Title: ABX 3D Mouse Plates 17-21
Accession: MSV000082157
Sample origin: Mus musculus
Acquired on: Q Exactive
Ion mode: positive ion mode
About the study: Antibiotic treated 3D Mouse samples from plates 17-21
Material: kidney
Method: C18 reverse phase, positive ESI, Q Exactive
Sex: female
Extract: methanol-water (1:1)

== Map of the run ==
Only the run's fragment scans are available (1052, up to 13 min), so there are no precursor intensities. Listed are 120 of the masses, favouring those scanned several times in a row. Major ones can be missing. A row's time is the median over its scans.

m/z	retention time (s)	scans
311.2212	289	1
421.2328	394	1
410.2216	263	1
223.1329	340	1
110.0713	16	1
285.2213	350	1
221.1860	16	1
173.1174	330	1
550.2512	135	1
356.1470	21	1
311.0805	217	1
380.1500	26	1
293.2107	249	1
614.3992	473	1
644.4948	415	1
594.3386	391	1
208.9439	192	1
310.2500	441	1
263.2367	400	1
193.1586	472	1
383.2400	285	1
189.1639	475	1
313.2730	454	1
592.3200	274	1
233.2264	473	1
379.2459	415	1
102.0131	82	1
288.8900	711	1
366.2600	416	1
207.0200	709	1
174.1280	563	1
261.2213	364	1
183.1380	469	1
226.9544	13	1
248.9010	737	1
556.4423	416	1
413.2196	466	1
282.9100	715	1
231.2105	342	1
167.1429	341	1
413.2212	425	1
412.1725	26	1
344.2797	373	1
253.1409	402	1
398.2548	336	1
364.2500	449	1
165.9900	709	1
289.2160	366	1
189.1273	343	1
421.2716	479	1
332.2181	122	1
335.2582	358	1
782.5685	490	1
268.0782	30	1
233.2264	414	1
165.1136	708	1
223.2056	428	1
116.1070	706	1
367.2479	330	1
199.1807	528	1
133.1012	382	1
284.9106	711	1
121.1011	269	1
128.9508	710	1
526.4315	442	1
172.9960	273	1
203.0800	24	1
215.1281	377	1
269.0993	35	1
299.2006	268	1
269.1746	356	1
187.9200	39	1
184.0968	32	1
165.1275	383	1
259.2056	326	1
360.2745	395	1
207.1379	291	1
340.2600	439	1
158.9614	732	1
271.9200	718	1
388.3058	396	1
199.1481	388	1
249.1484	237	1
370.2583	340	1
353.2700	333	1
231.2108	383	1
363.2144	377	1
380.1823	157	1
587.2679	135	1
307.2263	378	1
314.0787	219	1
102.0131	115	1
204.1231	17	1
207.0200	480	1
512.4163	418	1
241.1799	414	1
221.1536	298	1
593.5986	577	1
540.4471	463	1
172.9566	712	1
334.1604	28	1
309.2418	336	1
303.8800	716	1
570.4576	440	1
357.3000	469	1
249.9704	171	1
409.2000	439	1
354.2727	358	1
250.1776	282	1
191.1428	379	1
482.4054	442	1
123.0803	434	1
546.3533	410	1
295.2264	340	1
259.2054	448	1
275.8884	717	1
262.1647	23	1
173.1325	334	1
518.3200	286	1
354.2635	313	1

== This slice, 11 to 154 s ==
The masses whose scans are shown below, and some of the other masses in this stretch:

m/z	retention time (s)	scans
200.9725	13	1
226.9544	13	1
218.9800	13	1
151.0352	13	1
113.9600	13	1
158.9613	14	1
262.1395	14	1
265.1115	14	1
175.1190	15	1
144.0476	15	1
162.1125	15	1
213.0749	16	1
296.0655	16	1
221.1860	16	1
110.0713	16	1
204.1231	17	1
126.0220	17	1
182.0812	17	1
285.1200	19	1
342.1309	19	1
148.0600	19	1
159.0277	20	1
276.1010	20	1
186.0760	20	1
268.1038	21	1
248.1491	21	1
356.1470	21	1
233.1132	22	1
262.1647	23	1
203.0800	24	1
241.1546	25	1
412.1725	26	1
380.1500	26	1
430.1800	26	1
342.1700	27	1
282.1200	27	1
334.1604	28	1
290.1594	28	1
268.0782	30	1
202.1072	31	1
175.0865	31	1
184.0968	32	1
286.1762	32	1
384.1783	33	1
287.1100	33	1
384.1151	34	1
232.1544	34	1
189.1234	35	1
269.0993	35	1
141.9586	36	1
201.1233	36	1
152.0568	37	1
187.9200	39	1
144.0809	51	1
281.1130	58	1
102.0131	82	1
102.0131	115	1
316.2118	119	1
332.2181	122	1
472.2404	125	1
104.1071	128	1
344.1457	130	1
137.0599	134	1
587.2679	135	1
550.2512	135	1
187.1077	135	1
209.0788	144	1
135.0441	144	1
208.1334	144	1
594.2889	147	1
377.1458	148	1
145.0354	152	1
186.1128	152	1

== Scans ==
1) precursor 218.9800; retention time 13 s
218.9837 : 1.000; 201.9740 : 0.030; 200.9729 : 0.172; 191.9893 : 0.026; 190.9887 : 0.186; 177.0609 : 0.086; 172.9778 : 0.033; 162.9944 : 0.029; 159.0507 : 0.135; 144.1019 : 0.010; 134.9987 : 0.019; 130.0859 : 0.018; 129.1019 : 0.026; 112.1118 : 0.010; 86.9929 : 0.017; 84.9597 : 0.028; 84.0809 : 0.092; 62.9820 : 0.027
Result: No confident match or formula.

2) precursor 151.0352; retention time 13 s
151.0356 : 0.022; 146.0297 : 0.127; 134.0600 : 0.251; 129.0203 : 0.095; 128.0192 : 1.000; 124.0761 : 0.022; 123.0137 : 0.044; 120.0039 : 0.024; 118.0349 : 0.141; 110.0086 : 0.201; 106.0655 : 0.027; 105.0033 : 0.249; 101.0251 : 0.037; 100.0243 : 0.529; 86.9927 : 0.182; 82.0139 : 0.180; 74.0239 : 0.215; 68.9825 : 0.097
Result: Reads as magnesium adduct ion (MgC5H7N2O2+).

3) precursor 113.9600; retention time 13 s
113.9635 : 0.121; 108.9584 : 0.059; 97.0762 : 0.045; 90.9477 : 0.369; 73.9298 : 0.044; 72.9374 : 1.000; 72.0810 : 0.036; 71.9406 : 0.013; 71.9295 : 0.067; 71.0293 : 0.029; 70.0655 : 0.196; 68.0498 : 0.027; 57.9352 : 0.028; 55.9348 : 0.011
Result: Likely inorganic or metal-containing ion.

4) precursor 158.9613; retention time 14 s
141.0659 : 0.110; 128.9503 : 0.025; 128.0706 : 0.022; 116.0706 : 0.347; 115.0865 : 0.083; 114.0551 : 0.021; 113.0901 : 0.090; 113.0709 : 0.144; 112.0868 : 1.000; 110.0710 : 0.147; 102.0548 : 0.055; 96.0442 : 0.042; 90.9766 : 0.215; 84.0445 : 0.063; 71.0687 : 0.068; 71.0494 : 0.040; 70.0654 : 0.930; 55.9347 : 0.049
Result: Likely salt cluster ion. This scan alone may not settle the call.

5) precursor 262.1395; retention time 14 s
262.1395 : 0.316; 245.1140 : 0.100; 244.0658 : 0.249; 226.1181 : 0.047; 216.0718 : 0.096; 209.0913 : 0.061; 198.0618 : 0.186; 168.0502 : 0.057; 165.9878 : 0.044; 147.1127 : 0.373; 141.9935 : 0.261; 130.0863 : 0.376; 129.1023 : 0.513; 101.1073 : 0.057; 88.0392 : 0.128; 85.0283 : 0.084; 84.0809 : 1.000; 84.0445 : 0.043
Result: Level 3: C10H19N3O5 | [M+H]+ | Alpha-Aspartyl-lysine or isomer | NCCCCC(NC(=O)C(N)CC(=O)O)C(=O)O.
Annotated peaks: 84.0809 C5H10N+; 88.0392 C3H6NO2+; 101.1073 C5H13N2+; 129.1023 C6H13N2O+; 130.0863 C6H12NO2+; 147.1127 C6H15N2O2+; 209.0913 C10H13N2O3+; 226.1181 C10H16N3O3+; 262.1395 C10H20N3O5+ precursor

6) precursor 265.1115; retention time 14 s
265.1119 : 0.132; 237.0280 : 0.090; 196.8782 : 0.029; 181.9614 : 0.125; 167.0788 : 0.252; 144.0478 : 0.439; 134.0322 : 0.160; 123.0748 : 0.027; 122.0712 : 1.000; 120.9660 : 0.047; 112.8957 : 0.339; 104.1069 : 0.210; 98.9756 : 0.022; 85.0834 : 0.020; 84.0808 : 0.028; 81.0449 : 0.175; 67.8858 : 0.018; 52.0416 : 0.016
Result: Composition C12H17N4OS+; not identified further. Likely class: Diazines. This scan alone may not settle the call.
Annotated peaks: 81.0449 C4H5N2+; 122.0712 C6H8N3+; 144.0478 C6H10NOS+; 265.1119 C12H17N4OS+ precursor

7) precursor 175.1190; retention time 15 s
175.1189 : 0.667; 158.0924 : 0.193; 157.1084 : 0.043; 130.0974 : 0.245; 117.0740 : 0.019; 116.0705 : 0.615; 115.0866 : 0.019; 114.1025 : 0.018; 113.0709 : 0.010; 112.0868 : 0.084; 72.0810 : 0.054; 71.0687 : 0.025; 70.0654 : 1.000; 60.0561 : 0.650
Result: Level 2: Arginine | C6H14N4O2 | [M+H]+ | N=C(N)NCCCC(N)C(=O)O No standard was run, so an isomer is possible.
Annotated peaks: 70.0654 C4H8N+; 72.0810 C4H10N+; 112.0868 C5H10N3+; 113.0709 C5H9N2O+; 114.1025 C5H12N3+; 115.0866 C5H11N2O+; 116.0705 C5H10NO2+ from *CCCC(N)C(=O)O; 130.0974 C5H12N3O+; 157.1084 C6H13N4O+; 158.0924 C6H12N3O2+; 175.1189 C6H15N4O2+ precursor

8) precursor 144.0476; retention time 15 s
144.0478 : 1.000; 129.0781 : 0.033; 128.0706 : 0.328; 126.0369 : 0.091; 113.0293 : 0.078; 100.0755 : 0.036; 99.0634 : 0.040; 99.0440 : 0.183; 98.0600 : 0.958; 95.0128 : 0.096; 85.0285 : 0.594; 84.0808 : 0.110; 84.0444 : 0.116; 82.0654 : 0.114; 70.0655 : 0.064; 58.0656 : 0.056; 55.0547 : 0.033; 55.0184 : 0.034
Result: Likely formula C6H9NOS ([M+H]+, ion C6H10NOS+).
Possible structures for C6H9NOS [M+H]+ (probability): 0.27 2-Propionyl-2-thiazoline, CCC(=O)C1=NCCS1; 0.73 something else
Annotated peaks: 58.0656 C3H8N+; 70.0655 C4H8N+; 82.0654 C5H8N+; 84.0444 C4H6NO+; 84.0808 C5H10N+; 98.0600 C5H8NO+; 126.0369 C6H8NS+; 144.0478 C6H10NOS+ precursor

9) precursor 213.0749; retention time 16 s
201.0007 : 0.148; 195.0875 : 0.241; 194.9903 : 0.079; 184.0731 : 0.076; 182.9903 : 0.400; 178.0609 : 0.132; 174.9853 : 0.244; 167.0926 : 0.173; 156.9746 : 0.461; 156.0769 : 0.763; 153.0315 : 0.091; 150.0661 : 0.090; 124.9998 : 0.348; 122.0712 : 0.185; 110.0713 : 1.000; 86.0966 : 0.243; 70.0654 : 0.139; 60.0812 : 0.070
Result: Elutes with scan 7, and the two masses fit one molecule, C6H14N4O2, as [M+H]+ there and [M+K]+ here. [M+K]+ of C6H14N4O2; a weak lead is Arginine, NC(N)=NCCCC(N)C(=O)O or something close to it. Likely class: Carboxylic acids and derivatives. This scan alone may not settle the call.
Possible structures for C6H14N4O2 [M+K]+ (probability): 0.30 Arginine, NC(N)=NCCCC(N)C(=O)O; 0.70 something else
Annotated peaks: 60.0812 C3H10N+; 70.0654 C4H8N+; 86.0966 C5H12N+; 110.0713 C5H8N3+; 122.0712 C6H8N3+; 124.9998 C4H6KO2+; 156.0769 C6H10N3O2+

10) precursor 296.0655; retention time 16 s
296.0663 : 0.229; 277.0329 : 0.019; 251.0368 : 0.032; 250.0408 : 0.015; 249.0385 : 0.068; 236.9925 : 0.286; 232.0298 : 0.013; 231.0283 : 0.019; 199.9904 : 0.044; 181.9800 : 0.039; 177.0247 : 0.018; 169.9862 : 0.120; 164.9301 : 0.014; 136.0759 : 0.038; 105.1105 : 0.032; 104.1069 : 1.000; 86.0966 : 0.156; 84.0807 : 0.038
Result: Likely Glycero-3-phosphocholine, C[N+](C)(C)CCOP(=O)([O-])OCC(O)CO (C8H20NO6P, [M+K]+). This ion alone may not settle the call.
Annotated peaks: 86.0966 C5H12N+; 104.1069 C5H14NO+ choline; 236.9925 C5H11KO6P+ from *CCOP(=O)([O-])OCC(O)CO; 296.0663 C8H20KNO6P+ precursor

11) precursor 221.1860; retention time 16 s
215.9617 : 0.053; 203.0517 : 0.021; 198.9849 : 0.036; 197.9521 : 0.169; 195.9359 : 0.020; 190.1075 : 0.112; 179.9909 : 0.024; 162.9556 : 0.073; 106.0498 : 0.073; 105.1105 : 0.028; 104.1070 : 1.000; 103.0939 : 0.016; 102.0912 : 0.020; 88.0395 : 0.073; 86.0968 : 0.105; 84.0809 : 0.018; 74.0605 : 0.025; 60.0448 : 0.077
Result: Small ions: 106.0498 C3H8NO3+, 104.1070 C5H14NO+, 86.0968 C5H12N+, 60.0448 C2H6NO+. Possible markers: 104.1070 (choline). Candidate ion formulas, none certain: C10H25N2O3+ 0.37.

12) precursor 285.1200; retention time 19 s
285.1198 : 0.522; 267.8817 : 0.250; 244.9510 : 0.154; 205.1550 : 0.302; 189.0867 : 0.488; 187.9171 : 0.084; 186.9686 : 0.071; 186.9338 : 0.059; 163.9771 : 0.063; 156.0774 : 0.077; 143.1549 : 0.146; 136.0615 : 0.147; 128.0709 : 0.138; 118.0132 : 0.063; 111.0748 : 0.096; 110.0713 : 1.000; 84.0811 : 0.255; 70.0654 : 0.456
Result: Small ions: 143.1549 C8H19N2+, 136.0615 C5H6N5+, 128.0709 C6H10NO2+, 110.0713 C5H8N3+, 84.0811 C5H10N+, 70.0654 C4H8N+. Possible markers: 110.0713 (histidine immonium), 84.0811 (lysine or pipecolate immonium), 70.0654 (proline immonium).

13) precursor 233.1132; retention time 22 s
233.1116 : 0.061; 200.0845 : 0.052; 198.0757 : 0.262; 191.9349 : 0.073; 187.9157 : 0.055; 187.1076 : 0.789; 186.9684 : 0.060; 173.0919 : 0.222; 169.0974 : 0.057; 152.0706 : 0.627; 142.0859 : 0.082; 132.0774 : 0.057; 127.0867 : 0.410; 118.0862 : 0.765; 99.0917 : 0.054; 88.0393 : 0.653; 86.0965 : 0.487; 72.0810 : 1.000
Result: Likely formula C9H16N2O5 ([M+H]+, ion C9H17N2O5+).
Possible structures for C9H16N2O5 [M+H]+ (probability): 0.18 Aspartyl-Valine, CC(C)C(NC(=O)C(N)CC(=O)O)C(=O)O; 0.82 something else
Annotated peaks: 72.0810 C4H10N+; 86.0965 C5H12N+; 88.0393 C3H6NO2+; 99.0917 C5H11N2+; 118.0862 C5H12NO2+; 127.0867 C6H11N2O+; 142.0859 C7H12NO2+; 152.0706 C8H10NO2+; 169.0974 C8H13N2O2+; 173.0919 C7H13N2O3+; 187.1076 C8H15N2O3+; 198.0757 C9H12NO4+; 233.1116 C9H17N2O5+ precursor

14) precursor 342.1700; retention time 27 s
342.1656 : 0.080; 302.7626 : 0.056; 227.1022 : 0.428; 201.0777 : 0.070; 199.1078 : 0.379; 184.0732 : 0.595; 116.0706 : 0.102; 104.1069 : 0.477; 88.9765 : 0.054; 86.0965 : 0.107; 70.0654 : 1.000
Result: Formula only (level 4): ion C20H24NO4+; adduct uncertain.
Annotated peaks: 70.0654 C4H8N+; 86.0965 C5H12N+; 104.1069 C5H14NO+; 116.0706 C5H10NO2+

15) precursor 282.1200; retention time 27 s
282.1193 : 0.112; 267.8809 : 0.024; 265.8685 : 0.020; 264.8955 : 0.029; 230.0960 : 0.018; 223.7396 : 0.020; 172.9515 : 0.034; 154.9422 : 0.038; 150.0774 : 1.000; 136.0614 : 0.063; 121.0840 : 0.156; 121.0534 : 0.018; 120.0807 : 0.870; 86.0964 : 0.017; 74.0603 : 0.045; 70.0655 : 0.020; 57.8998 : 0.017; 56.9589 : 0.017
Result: Composition C11H16N5O4+; not identified further.
Annotated peaks: 74.0603 C3H8NO+; 120.0807 C8H10N+; 136.0614 C5H6N5+; 150.0774 C6H8N5+; 282.1193 C11H16N5O4+ precursor

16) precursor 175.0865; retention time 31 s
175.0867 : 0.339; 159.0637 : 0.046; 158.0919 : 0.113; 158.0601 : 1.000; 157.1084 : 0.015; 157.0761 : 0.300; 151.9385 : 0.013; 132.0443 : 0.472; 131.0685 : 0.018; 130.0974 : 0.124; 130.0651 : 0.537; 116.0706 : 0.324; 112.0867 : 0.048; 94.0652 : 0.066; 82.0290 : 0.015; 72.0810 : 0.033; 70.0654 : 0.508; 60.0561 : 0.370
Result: Composition C10H11N2O+; not identified further. May be an in-source fragment.
Annotated peaks: 70.0654 C4H8N+; 94.0652 C6H8N+; 130.0651 C9H8N+; 132.0443 C8H6NO+; 157.0761 C10H9N2+; 158.0601 C10H8NO+; 175.0867 C10H11N2O+ precursor

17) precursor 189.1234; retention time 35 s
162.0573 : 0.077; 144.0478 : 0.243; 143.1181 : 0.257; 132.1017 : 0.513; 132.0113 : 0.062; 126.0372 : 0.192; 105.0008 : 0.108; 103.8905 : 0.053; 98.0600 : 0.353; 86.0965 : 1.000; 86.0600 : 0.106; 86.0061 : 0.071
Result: Likely formula C8H16N2O3 ([M+H]+, ion C8H17N2O3+).
Possible structures for C8H16N2O3 [M+H]+ (probability): 0.40 Gly-Leu, CC(C)CC(NC(=O)CN)C(=O)O; 0.06 Gly-Ile, CCC(C)C(NC(=O)CN)C(=O)O; 0.54 something else
Annotated peaks: 86.0600 C4H8NO+; 86.0965 C5H12N+; 98.0600 C5H8NO+; 132.1017 C6H14NO2+; 143.1181 C7H15N2O+

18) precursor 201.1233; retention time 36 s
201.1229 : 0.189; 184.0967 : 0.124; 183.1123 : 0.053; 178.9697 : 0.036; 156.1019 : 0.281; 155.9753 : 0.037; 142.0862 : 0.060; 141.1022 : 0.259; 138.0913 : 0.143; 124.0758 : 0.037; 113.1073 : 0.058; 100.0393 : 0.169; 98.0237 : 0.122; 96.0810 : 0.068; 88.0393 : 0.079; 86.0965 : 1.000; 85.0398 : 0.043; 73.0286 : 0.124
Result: Composition C9H17N2O3+; not identified further.
Annotated peaks: 73.0286 C3H5O2+; 85.0398 C3H5N2O+; 86.0965 C5H12N+; 88.0393 C3H6NO2+; 96.0810 C6H10N+; 98.0237 C4H4NO2+; 100.0393 C4H6NO2+; 113.1073 C6H13N2+; 138.0913 C8H12NO+; 141.1022 C7H13N2O+; 142.0862 C7H12NO2+; 156.1019 C8H14NO2+; 183.1123 C9H15N2O2+; 184.0967 C9H14NO3+; 201.1229 C9H17N2O3+ precursor

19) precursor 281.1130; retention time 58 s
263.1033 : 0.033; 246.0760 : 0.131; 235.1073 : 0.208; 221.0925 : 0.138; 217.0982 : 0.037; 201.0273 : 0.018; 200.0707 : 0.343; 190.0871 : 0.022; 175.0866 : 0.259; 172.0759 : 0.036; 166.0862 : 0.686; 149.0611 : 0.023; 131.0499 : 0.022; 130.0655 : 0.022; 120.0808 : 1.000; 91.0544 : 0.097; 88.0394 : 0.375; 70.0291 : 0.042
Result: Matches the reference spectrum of Asp-Phe. Formula C13H16N2O5, ion [M+H]+, structure O=C(O)CC(N)C(=O)NC(Cc1ccccc1)C(=O)O.
Annotated peaks: 70.0291 C3H4NO+; 88.0394 C3H6NO2+; 91.0544 C7H7+ benzyl/tropylium; 120.0808 C8H10N+ phenylalanine immonium; 130.0655 C9H8N+; 131.0499 C9H7O+; 166.0862 C9H12NO2+ from *NC(Cc1ccccc1)C(=O)O; 172.0759 C11H10NO+; 175.0866 C10H11N2O+; 190.0871 C11H12NO2+; 200.0707 C12H10NO2+; 217.0982 C12H13N2O2+; 221.0925 C11H13N2O3+ from *C(N)C(=O)NC(Cc1ccccc1)C(=O)O; 235.1073 C12H15N2O3+; 246.0760 C13H12NO4+; 263.1033 C13H15N2O4+

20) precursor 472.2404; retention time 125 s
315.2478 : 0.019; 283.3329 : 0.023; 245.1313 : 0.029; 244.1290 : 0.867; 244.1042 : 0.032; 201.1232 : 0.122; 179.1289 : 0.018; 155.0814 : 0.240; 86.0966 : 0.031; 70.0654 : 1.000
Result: Composition C20H34N5O8+; not identified further.
Annotated peaks: 70.0654 C4H8N+; 155.0814 C7H11N2O2+; 201.1232 C9H17N2O3+; 244.1290 C10H18N3O4+

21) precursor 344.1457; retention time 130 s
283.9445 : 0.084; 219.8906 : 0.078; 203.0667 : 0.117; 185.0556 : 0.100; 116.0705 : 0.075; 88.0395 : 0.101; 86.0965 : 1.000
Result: Candidate ion formulas, none certain: C14H22N3O7+ 0.50. The first would be C14H21N3O7 as [M+H]+. Assuming C14H22N3O7+: fragments: 203.0667 C7H11N2O5+, 185.0556 C7H9N2O4+, 116.0705 C5H10NO2+, 88.0395 C3H6NO2+, 86.0965 C5H12N+.

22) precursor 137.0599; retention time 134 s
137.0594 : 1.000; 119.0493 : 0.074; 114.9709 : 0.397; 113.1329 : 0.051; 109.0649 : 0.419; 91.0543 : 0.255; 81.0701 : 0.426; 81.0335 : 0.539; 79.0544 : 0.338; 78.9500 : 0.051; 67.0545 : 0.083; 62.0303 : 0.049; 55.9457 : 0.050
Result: Composition C8H9O2+; not identified further.
Annotated peaks: 67.0545 C5H7+; 79.0544 C6H7+; 81.0335 C5H5O+; 81.0701 C6H9+; 91.0543 C7H7+; 109.0649 C7H9O+; 119.0493 C8H7O+; 137.0594 C8H9O2+ precursor

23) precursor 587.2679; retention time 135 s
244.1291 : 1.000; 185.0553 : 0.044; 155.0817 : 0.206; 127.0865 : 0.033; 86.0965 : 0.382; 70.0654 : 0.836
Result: Best ion formula, uncertain: C24H39N6O11+.
Annotated peaks: 70.0654 C4H8N+; 86.0965 C5H12N+; 155.0817 C7H11N2O2+; 185.0553 C7H9N2O4+; 244.1291 C10H18N3O4+

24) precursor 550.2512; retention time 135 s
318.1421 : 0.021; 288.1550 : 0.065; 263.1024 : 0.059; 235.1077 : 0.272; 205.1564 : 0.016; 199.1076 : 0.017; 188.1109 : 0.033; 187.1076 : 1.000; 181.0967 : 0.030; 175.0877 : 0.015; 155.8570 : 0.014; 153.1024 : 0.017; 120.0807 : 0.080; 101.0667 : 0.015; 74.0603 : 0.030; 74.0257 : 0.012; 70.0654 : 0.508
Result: Composition C25H36N5O9+; not identified further. Likely class: Polypeptides.
Annotated peaks: 70.0654 C4H8N+; 120.0807 C8H10N+; 187.1076 C8H15N2O3+; 235.1077 C12H15N2O3+; 263.1024 C13H15N2O4+; 288.1550 C12H22N3O5+

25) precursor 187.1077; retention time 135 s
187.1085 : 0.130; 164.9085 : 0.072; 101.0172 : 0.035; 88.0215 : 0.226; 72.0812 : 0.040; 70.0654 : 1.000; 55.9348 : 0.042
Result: Likely formula C8H14N2O3 ([M+H]+, ion C8H15N2O3+).
Possible structures for C8H14N2O3 [M+H]+ (probability): 0.41 H-pro-ala-oh, CC(NC(=O)C1CCCN1)C(=O)O; 0.59 something else
Annotated peaks: 70.0654 C4H8N+; 72.0812 C4H10N+; 187.1085 C8H15N2O3+ precursor

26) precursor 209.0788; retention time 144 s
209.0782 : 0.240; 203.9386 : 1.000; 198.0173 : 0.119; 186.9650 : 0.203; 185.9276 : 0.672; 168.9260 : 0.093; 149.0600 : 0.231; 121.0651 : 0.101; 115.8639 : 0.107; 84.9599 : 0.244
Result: Likely inorganic or metal-containing ion.

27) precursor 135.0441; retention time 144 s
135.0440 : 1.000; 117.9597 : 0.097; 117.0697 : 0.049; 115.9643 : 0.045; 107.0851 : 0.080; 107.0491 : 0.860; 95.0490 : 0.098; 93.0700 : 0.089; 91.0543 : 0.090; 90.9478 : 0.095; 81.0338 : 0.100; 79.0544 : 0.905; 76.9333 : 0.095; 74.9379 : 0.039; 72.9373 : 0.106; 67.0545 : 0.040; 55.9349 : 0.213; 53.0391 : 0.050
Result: Composition C8H7O2+; not identified further.
Possible structures for C8H8O3 [M+H-H2O]+ (probability): 0.36 Mandelic acid, O=C(O)C(O)c1ccccc1; 0.64 something else
Annotated peaks: 53.0391 C4H5+; 79.0544 C6H7+; 81.0338 C5H5O+; 91.0543 C7H7+; 107.0491 C7H7O+; 135.0440 C8H7O2+ precursor

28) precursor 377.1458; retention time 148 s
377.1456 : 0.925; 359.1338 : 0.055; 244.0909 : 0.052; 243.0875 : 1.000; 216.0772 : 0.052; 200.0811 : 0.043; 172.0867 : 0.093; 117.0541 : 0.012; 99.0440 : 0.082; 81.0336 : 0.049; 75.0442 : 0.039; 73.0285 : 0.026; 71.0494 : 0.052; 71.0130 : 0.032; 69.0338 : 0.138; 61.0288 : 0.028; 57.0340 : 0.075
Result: C17H20N4O6, seen as [M+H]+. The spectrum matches Riboflavin, Cc1cc2nc3c(O)nc(=O)nc-3n(CC(O)C(O)C(O)CO)c2cc1C (MSI level 2).
Annotated peaks: 57.0340 C3H5O+; 61.0288 C2H5O2+; 69.0338 C4H5O+; 71.0130 C3H3O2+; 71.0494 C4H7O+; 73.0285 C3H5O2+; 75.0442 C3H7O2+; 81.0336 C5H5O+; 99.0440 C5H7O2+; 172.0867 C10H10N3+; 200.0811 C11H10N3O+; 216.0772 C11H10N3O2+; 243.0875 C12H11N4O2+ from *n1c2nc(=O)nc(O)c-2nc2cc(C)c(C)cc21; 359.1338 C17H19N4O5+; 377.1456 C17H21N4O6+ precursor

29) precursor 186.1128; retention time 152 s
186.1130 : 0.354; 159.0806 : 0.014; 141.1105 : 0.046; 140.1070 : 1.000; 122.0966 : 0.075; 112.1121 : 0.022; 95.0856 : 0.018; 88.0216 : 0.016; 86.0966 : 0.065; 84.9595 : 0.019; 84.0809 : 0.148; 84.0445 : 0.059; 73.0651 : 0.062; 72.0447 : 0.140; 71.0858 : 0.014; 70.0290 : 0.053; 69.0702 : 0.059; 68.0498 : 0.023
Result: Level 3: related to the [M+H]+ ion of 2-methyl-2-(piperidin-1-yl)propanoic acid, CC(C)(C(=O)O)N1CCCCC1, with +O -H2 (+13.9793 Da). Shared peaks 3, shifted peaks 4. Formula C9H15NO3, [M+H]+. The formula is firmer than the structure.
Annotated peaks: 69.0702 C5H9+; 70.0290 C3H4NO+; 72.0447 C3H6NO+; 84.0445 C4H6NO+; 84.0809 C5H10N+; 86.0966 C5H12N+; 140.1070 C8H14NO+; 186.1130 C9H16NO3+ precursor

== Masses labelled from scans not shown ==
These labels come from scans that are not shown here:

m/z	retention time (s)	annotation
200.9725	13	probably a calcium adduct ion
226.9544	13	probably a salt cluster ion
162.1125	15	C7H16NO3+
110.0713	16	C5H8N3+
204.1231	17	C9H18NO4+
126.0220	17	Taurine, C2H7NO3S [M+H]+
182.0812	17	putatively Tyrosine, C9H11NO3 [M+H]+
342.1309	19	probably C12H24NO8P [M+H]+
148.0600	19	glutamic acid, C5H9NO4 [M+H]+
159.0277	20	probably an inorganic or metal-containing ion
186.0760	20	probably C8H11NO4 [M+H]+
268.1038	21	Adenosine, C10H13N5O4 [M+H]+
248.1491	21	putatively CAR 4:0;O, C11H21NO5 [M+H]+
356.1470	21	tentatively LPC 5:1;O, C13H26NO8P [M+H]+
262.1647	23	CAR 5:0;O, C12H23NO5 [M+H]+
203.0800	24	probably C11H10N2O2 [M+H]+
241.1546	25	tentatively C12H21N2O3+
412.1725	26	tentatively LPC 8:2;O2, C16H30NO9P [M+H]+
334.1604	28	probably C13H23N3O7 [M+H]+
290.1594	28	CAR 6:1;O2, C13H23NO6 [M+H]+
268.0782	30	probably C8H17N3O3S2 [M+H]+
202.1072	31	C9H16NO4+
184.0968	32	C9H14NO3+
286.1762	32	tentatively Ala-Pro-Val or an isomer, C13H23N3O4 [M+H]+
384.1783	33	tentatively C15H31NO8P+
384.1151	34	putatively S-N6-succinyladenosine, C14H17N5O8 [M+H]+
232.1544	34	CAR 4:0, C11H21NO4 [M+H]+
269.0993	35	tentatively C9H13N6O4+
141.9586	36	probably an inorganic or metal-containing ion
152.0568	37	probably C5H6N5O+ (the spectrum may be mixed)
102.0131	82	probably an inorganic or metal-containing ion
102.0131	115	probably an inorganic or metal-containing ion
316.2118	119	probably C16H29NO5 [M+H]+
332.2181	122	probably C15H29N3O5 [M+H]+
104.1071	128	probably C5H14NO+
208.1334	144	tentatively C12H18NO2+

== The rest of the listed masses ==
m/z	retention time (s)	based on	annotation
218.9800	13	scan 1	unassigned
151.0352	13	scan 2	probably a magnesium adduct ion
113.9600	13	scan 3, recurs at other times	probably an inorganic or metal-containing ion (perhaps background, or a peak's tail)
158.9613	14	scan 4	probably a salt cluster ion
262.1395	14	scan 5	tentatively Alpha-Aspartyl-lysine or an isomer, C10H19N3O5 [M+H]+
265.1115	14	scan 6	probably C12H17N4OS+
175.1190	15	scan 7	putatively Arginine, C6H14N4O2 [M+H]+
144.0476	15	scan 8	probably C6H9NOS [M+H]+
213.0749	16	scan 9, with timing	probably [M+K]+ of the molecule that gives 175.1190 (putatively Arginine)
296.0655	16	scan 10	likely Glycero-3-phosphocholine, C8H20NO6P [M+K]+
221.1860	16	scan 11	unassigned
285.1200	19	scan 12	unassigned
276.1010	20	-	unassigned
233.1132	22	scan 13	probably C9H16N2O5 [M+H]+
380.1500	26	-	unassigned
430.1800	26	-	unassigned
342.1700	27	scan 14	C20H24NO4+
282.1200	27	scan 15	C11H16N5O4+
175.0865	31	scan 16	C10H11N2O+
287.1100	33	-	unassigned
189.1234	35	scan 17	probably C8H16N2O3 [M+H]+
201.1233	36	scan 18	C9H17N2O3+
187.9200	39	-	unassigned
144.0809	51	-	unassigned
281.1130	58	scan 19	putatively Asp-Phe, C13H16N2O5 [M+H]+
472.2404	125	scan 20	C20H34N5O8+
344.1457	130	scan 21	unassigned
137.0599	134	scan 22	C8H9O2+
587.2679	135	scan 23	tentatively C24H39N6O11+
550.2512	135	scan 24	C25H36N5O9+
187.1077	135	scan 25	probably C8H14N2O3 [M+H]+
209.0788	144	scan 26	probably an inorganic or metal-containing ion
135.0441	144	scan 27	C8H7O2+
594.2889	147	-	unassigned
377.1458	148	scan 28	putatively Riboflavin, C17H20N4O6 [M+H]+
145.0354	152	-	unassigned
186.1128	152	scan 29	probably C9H15NO3 [M+H]+

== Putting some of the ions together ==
- At 15 s, 2 masses probably come from one molecule, putatively Arginine (C6H14N4O2): 175.1190 [M+H]+ and 213.0749 [M+K]+.